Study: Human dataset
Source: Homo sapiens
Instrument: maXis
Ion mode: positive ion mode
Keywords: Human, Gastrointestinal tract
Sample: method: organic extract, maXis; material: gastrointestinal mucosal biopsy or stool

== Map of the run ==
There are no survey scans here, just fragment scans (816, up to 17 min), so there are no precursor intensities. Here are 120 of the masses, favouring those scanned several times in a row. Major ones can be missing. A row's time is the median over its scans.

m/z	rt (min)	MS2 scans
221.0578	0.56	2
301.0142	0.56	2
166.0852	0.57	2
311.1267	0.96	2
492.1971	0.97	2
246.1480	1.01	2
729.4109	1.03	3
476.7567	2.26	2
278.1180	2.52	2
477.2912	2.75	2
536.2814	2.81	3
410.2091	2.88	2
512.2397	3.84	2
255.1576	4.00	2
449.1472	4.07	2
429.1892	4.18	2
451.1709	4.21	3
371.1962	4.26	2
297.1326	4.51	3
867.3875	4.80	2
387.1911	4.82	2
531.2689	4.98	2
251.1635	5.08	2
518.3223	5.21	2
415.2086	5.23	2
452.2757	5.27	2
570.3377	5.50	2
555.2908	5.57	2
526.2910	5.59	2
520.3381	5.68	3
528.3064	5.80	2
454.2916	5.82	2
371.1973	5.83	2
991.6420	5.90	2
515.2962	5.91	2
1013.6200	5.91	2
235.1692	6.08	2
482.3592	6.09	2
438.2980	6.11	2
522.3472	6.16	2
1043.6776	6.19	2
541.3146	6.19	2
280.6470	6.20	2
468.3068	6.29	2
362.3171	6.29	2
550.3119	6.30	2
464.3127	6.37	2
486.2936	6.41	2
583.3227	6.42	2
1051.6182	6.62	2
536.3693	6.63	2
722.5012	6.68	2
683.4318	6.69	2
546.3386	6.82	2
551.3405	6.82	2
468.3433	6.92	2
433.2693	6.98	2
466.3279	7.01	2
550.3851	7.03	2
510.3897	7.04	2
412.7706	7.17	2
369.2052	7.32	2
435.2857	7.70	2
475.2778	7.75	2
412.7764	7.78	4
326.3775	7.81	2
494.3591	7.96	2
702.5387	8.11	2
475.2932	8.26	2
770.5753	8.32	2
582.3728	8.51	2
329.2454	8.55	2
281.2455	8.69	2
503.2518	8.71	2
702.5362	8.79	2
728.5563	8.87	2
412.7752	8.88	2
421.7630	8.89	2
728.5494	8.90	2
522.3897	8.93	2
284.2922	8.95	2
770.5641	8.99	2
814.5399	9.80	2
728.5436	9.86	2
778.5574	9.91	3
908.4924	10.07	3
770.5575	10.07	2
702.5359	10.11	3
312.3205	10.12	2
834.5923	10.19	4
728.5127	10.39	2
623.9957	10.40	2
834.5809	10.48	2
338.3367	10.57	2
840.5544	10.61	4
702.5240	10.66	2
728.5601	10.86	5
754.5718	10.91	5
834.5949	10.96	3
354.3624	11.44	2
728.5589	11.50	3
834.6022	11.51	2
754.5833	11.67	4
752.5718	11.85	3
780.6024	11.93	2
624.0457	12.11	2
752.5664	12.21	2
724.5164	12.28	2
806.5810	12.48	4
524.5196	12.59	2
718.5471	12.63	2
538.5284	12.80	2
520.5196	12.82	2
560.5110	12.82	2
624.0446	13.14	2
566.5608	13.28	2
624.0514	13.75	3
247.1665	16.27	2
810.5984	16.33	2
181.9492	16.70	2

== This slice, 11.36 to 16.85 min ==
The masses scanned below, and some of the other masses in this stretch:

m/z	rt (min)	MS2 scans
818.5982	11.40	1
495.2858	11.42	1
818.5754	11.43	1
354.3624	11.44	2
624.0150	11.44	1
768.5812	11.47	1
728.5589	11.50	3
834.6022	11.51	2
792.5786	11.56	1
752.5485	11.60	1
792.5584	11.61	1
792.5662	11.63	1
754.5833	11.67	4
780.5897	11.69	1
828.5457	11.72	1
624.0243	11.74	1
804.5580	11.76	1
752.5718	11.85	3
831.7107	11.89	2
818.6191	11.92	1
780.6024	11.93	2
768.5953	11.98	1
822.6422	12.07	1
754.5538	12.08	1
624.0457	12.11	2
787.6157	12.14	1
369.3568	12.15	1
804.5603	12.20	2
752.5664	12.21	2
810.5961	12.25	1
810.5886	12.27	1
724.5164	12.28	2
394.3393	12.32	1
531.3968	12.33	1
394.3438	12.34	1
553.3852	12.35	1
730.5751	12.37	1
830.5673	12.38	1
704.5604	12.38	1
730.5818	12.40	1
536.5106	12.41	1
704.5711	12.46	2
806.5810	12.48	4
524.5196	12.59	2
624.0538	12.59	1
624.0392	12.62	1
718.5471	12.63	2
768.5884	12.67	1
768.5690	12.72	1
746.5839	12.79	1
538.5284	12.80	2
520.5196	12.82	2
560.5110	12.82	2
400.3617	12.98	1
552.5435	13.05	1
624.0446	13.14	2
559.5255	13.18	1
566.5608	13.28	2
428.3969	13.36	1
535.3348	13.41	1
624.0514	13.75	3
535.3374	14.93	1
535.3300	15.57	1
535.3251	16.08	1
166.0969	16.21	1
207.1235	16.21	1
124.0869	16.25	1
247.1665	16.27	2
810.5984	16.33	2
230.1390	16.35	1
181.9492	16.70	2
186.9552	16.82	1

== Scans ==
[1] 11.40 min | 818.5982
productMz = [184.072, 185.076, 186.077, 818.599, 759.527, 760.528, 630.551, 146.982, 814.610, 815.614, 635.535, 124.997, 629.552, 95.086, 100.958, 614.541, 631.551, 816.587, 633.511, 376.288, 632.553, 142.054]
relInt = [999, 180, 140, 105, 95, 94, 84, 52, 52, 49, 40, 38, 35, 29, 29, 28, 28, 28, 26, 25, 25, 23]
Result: Fragments: 760.528 C44H75NO7P+, 759.527 C45H76O7P+. A weak lead: PC O-40:7, C48H84NO7P, [M+H]+. Estimated probability 0.58.

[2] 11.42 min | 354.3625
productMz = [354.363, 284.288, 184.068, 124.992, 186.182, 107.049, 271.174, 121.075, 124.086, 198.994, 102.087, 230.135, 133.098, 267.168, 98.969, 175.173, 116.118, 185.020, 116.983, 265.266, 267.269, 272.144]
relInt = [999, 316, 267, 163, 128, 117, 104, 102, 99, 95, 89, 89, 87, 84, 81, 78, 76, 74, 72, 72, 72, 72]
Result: Fragments with one fitting formula: 121.075 C7H9N2+, 116.118 C5H14N3+. No confident formula. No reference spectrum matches.

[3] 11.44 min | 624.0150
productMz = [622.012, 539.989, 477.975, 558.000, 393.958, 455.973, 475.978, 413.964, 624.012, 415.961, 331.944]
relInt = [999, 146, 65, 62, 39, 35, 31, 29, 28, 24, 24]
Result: Reads as inorganic or metal-containing ion. Estimated probability 0.80.

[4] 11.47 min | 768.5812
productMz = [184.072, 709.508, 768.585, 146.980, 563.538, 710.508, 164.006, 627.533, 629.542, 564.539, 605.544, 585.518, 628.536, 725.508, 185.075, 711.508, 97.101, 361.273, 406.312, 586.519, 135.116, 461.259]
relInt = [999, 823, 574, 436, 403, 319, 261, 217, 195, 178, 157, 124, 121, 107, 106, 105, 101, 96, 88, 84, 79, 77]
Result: Precursor loses C3H9N to 709.508. Fragments with one fitting formula: 135.116 C10H15+, 97.101 C7H13+. No confident formula. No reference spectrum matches. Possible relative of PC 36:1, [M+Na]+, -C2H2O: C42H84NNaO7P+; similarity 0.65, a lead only.

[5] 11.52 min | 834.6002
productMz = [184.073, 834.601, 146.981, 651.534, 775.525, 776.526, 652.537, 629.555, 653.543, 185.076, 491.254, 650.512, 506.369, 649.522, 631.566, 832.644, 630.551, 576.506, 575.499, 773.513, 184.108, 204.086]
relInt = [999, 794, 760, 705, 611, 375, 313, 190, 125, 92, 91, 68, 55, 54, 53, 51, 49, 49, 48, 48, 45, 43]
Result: Precursor loses C3H9N to 775.525. A weak lead: PC 40:6, C48H84NO8P, [M+H]+. This scan alone may not settle the call. Estimated probability 0.66.

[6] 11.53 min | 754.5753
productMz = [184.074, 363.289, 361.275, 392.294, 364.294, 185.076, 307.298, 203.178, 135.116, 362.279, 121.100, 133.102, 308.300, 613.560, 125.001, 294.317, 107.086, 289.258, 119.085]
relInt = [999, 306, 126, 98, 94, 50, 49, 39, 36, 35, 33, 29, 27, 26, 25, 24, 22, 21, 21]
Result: Best ion formula, uncertain: C43H81NO7P+. Estimated probability 0.72. Class: Glycerophospholipids.

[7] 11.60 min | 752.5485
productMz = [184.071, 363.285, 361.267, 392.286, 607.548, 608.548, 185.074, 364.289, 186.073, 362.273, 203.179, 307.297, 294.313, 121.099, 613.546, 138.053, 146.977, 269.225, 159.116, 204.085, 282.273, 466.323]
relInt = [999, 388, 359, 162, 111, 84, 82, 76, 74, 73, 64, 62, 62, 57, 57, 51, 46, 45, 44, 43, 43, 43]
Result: Best ion formula, uncertain: C41H80NNaO7P+. Another ion of the same compound would help confirm this. Estimated probability 0.59.

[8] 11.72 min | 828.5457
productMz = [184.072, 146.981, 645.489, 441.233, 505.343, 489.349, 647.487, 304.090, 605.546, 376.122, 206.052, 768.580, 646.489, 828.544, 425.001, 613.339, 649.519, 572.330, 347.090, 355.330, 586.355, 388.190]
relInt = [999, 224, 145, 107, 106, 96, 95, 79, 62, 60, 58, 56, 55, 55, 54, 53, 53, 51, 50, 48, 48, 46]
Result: Best ion formula, uncertain: C46H80NNaO8P+. Estimated probability 0.83. Class: Glycerophospholipids. This scan alone may not settle the call.

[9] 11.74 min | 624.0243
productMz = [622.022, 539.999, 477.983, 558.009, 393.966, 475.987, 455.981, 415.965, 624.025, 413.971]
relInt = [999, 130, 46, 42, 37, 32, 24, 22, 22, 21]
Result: Reads as inorganic or metal-containing ion. This scan alone may not settle the call. Estimated probability 0.66.

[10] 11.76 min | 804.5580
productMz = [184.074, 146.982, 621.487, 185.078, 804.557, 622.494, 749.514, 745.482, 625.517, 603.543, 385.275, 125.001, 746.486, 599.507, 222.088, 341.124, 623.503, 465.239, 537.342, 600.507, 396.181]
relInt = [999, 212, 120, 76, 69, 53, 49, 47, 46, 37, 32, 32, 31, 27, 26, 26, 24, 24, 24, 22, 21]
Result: Probably PC 38:7, C46H78NO8P, as [M+H]+. This scan alone may not settle the call. Estimated probability 0.81.

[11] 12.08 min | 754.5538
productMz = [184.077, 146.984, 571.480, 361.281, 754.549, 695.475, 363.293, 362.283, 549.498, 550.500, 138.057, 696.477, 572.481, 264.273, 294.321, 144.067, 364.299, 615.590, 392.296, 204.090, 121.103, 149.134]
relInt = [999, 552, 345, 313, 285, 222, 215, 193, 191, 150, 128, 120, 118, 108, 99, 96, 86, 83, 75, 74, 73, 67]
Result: Precursor loses C3H9N to 695.475. No confident formula. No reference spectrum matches.

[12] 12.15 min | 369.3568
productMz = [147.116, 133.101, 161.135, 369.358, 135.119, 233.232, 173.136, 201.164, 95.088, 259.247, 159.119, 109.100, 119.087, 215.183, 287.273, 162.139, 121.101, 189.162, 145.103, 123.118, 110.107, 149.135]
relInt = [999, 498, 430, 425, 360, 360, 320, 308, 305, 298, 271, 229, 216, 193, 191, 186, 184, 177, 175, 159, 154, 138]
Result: Fragments with one fitting formula: 147.116 C11H15+, 133.101 C10H13+, 121.101 C9H13+. No confident formula. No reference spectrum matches.

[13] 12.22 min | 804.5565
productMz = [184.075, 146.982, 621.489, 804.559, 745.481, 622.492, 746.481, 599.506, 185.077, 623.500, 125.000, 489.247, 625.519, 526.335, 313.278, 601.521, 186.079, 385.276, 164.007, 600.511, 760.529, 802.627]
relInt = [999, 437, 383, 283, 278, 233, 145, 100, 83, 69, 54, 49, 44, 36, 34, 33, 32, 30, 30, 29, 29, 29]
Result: Assigned ions: 625.519 C41H69O4+, 621.489 C41H65O4+, 146.982 C2H5NaO4P+. Ion formula C44H80NNaO8P+; adduct and structure open. Estimated probability 0.98. Class: Glycerophospholipids.

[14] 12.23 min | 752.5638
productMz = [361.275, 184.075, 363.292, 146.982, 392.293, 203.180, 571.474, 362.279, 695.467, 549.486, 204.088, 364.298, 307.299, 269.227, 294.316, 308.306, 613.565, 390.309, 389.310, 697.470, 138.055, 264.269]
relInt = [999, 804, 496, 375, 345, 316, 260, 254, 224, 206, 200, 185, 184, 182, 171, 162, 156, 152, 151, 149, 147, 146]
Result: Precursor loses C8H13NO5 to 549.486. Best ion formula, uncertain: C43H79NO7P+. Estimated probability 0.86. Class: Glycerophospholipids. This scan alone may not settle the call.

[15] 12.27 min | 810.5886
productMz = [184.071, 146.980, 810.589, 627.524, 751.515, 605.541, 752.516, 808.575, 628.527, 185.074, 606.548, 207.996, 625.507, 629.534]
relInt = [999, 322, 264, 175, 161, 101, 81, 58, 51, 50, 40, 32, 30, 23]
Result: Fragment formulas: 752.516 C40H76NNaO8P+, 751.515 C41H77NaO8P+. Ion formula C44H86NNaO8P+; adduct and structure open. Estimated probability 0.95. Class: Glycerophospholipids.

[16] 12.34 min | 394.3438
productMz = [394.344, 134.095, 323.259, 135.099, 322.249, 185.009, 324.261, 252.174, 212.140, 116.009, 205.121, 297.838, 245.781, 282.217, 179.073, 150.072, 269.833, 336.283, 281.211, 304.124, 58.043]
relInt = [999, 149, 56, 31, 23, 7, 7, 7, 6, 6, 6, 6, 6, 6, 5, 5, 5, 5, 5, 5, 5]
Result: [M+H]+ of C28H43N; best candidate, uncertain: DODPA, CC(C)(C)CC(C)(C)c1ccc(Nc2ccc(C(C)(C)CC(C)(C)C)cc2)cc1. This scan alone may not settle the call. Estimated probability 0.52.
Chance of each structure for C28H43N [M+H]+: 0.52 DODPA, CC(C)(C)CC(C)(C)c1ccc(Nc2ccc(C(C)(C)CC(C)(C)C)cc2)cc1 | 0.04 CCC(C)CC(C)(C)c1ccc(Nc2ccc(C(C)(C)CC(C)(C)C)cc2)cc1 | 0.44 none of these

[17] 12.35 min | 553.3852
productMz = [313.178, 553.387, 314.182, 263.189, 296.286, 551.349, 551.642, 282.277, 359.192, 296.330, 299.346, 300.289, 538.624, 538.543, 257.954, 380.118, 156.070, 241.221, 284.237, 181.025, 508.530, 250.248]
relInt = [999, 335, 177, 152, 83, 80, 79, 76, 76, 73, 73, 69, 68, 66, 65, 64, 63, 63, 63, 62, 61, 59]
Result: Best ion formula, uncertain: C30H58NaO5S+. This scan alone may not settle the call. Estimated probability 0.69.
Chance of each structure for C30H58O5S [M+Na]+: 0.24 Didodecyl 3,3'-sulphinylbispropionate, CCCCCCCCCCCCOC(=O)CC[S+]([O-])CCC(=O)OCCCCCCCCCCCC | 0.76 none of these

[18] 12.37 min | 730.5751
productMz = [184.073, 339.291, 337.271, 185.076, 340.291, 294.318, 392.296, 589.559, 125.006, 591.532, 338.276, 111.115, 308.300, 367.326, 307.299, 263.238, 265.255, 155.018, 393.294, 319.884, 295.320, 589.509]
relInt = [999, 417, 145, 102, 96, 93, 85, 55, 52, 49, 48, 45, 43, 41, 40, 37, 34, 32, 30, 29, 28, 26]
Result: Fragments: 591.532 C38H71O4+, 337.271 C21H37O3+, 307.299 C21H39O+, 111.115 C8H15+. Ion formula C41H81NO7P+; adduct and structure open. Estimated probability 1.00. Class: Glycerophospholipids.

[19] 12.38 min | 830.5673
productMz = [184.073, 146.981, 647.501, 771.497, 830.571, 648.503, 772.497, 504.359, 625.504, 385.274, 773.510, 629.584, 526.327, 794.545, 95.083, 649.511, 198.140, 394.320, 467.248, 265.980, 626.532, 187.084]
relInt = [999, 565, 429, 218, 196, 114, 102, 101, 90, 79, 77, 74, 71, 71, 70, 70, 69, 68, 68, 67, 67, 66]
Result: Precursor loses C3H9N to 771.497. Fragment formulas: 771.497 C45H72O8P+, 504.359 C30H51NO3P+. Best ion formula, uncertain: C48H81NO8P+. Estimated probability 0.74. Class: Glycerophospholipids.

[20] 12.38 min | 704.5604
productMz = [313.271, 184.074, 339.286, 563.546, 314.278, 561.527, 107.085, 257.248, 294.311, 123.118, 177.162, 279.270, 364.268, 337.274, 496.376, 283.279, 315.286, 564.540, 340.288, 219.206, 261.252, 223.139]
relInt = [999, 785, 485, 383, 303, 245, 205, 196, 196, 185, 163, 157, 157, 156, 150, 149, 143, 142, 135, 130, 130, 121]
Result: Assigned ions: 339.286 C21H39O3+, 313.271 C19H37O3+, 257.248 C16H33O2+, 107.085 C8H11+. Best ion formula, uncertain: C39H79NO7P+. Estimated probability 0.58. Class: Glycerophospholipids.

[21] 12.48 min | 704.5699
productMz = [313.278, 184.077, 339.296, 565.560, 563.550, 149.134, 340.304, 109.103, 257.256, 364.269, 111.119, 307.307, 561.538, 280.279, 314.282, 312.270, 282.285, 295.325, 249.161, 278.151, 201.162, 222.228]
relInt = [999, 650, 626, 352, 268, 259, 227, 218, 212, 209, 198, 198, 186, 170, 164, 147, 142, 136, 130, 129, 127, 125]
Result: Precursor loses C2H8NO4P to 563.550. No confident formula. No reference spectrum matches.

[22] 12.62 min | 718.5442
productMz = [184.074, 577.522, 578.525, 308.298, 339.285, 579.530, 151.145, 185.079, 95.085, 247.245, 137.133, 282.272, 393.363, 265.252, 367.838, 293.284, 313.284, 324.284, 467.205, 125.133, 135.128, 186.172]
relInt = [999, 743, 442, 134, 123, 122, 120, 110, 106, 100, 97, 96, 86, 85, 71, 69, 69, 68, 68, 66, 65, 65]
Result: Precursor loses C2H8NO4P to 577.522. Fragments with one fitting formula: 137.133 C10H17+, 125.133 C9H17+, 95.085 C7H11+. No confident formula. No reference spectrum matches.

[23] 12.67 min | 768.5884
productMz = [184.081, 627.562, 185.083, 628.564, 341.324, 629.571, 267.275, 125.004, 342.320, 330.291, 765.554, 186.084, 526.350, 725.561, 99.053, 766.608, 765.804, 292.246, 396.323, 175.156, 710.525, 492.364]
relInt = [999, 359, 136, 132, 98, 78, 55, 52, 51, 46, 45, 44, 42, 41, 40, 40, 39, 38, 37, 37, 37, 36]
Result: Best ion formula, uncertain: C44H83NO7P+.

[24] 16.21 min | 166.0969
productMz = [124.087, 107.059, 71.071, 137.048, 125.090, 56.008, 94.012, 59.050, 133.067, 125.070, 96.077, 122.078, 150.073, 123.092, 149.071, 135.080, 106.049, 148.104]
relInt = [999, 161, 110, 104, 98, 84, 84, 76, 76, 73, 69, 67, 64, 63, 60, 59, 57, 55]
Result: Precursor loses C2H2O to 124.087. Fragments: 124.087 C6H10N3+, 107.059 C6H7N2+, 59.050 C3H7O+. C8H12N3O+; most likely C8H11N3O as [M+H]+. No structure assigned. Estimated probability 0.76.
Chance of each structure for C8H11N3O [M+H]+: 0.05 CC(=O)Nc1nc(N)ccc1C (in silico) | 0.05 CC(=O)Nc1ccc(C)c(N)n1 (in silico) | 0.03 CC(=O)Nc1cc(C)cc(N)n1 (in silico) | 0.87 none of these

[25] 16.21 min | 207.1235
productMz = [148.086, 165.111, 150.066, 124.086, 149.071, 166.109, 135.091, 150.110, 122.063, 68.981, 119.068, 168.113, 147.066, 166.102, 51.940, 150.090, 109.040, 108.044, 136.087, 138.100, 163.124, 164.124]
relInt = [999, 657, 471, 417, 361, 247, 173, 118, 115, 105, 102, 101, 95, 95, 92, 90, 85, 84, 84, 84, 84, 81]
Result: C10H15N4O+; most likely C10H14N4O as [M+H]+. No structure assigned. This scan alone may not settle the call. Estimated probability 0.71.

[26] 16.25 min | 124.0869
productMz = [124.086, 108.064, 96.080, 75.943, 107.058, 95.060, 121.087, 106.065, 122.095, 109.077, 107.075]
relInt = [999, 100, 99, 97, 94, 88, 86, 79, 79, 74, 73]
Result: C6H10N3+; most likely C6H9N3 as [M+H]+. No structure assigned.

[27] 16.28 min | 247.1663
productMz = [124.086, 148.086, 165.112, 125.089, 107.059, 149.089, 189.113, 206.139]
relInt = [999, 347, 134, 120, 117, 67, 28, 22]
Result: Comes out with scan 26, and the two masses fit one molecule, C6H9N3, as [M+H]+ there and [2M+H]+ here. So this ion is probably C12H19N6+.

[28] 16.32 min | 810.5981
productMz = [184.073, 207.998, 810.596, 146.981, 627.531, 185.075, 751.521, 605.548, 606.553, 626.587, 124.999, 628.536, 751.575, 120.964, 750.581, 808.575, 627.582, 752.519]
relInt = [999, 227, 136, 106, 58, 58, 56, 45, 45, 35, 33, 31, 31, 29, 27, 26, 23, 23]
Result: Assigned product ions: 751.521 C41H77NaO8P+, 207.998 C3H8NNaO6P+, 146.981 C2H5NaO4P+. Ion formula C44H86NNaO8P+; adduct and structure open. Estimated probability 0.95. Class: Glycerophospholipids.

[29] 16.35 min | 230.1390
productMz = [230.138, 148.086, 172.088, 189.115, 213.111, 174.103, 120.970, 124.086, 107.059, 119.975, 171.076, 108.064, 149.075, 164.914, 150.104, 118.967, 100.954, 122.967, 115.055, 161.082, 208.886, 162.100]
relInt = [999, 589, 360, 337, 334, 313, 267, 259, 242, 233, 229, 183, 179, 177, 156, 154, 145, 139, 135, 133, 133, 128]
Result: Precursor loses NH3 to 213.111. Ion formula C12H16N5+; adduct and structure open. This scan alone may not settle the call.

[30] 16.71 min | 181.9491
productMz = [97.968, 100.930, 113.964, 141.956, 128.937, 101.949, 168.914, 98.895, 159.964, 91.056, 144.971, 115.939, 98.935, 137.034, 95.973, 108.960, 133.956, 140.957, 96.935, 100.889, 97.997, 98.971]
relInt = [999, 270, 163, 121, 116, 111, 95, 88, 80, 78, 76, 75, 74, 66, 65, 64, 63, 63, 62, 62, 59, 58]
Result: Reads as inorganic or metal-containing ion. This scan alone may not settle the call. Estimated probability 0.75.

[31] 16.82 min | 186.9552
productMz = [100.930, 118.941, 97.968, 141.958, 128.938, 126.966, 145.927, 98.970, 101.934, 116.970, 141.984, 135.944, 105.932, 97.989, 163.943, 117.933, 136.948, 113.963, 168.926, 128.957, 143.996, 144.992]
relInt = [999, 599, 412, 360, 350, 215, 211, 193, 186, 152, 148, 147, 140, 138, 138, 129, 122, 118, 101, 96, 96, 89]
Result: Reads as inorganic or metal-containing ion. This scan alone may not settle the call. Estimated probability 0.76.

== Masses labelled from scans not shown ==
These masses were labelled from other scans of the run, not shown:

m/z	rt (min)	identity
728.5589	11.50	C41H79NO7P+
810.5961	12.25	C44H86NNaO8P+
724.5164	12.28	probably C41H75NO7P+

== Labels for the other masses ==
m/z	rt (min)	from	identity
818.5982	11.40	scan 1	tentatively PC O-40:7, C48H84NO7P [M+H]+
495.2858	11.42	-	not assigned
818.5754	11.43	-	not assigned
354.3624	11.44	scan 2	not assigned
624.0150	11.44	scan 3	probably an inorganic or metal-containing ion
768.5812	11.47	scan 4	not assigned
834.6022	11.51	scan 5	tentatively PC 40:6, C48H84NO8P [M+H]+
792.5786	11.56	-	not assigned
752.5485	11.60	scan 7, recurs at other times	tentatively C41H80NNaO7P+ (perhaps background, or a peak's tail)
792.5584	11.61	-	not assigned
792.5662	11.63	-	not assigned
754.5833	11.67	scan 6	tentatively C43H81NO7P+
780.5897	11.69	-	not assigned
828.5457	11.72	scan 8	tentatively C46H80NNaO8P+
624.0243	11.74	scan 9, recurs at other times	probably an inorganic or metal-containing ion (perhaps background, or a peak's tail)
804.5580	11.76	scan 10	likely PC 38:7, C46H78NO8P [M+H]+
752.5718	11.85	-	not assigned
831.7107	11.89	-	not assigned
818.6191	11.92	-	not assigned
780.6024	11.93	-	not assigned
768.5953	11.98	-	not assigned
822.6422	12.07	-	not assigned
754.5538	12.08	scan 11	not assigned
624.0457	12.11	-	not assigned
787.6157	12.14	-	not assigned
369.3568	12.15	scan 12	not assigned
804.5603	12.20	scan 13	C44H80NNaO8P+
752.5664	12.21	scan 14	tentatively C43H79NO7P+
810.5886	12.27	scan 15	C44H86NNaO8P+
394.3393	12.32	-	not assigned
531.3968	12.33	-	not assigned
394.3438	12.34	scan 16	tentatively DODPA, C28H43N [M+H]+, usually a lab contaminant
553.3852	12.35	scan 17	tentatively C30H58NaO5S+
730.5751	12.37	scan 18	C41H81NO7P+
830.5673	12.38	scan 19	tentatively C48H81NO8P+
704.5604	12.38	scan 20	tentatively C39H79NO7P+
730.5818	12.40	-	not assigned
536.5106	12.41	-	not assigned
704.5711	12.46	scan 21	not assigned
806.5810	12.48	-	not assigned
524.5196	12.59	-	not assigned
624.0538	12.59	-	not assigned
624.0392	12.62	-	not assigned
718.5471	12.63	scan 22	not assigned
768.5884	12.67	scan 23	tentatively C44H83NO7P+
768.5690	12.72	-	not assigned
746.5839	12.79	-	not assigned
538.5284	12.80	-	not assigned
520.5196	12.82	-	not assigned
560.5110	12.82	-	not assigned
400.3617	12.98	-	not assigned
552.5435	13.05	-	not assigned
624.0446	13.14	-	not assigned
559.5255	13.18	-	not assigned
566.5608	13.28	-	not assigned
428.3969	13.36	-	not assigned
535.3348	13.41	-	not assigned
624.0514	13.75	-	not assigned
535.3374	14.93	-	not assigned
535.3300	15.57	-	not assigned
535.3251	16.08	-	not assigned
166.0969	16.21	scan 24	probably C8H11N3O [M+H]+
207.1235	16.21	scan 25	probably C10H14N4O [M+H]+
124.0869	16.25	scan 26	probably C6H9N3 [M+H]+
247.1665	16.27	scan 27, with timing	probably [2M+H]+ of the molecule that gives 124.0869 (C6H9N3)
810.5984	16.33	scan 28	C44H86NNaO8P+
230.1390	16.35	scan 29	probably C12H16N5+
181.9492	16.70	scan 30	probably an inorganic or metal-containing ion
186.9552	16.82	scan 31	probably an inorganic or metal-containing ion

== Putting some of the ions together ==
- At 16.25 min, 2 masses probably come from one molecule, C6H9N3: 124.0869 [M+H]+ and 247.1665 [2M+H]+.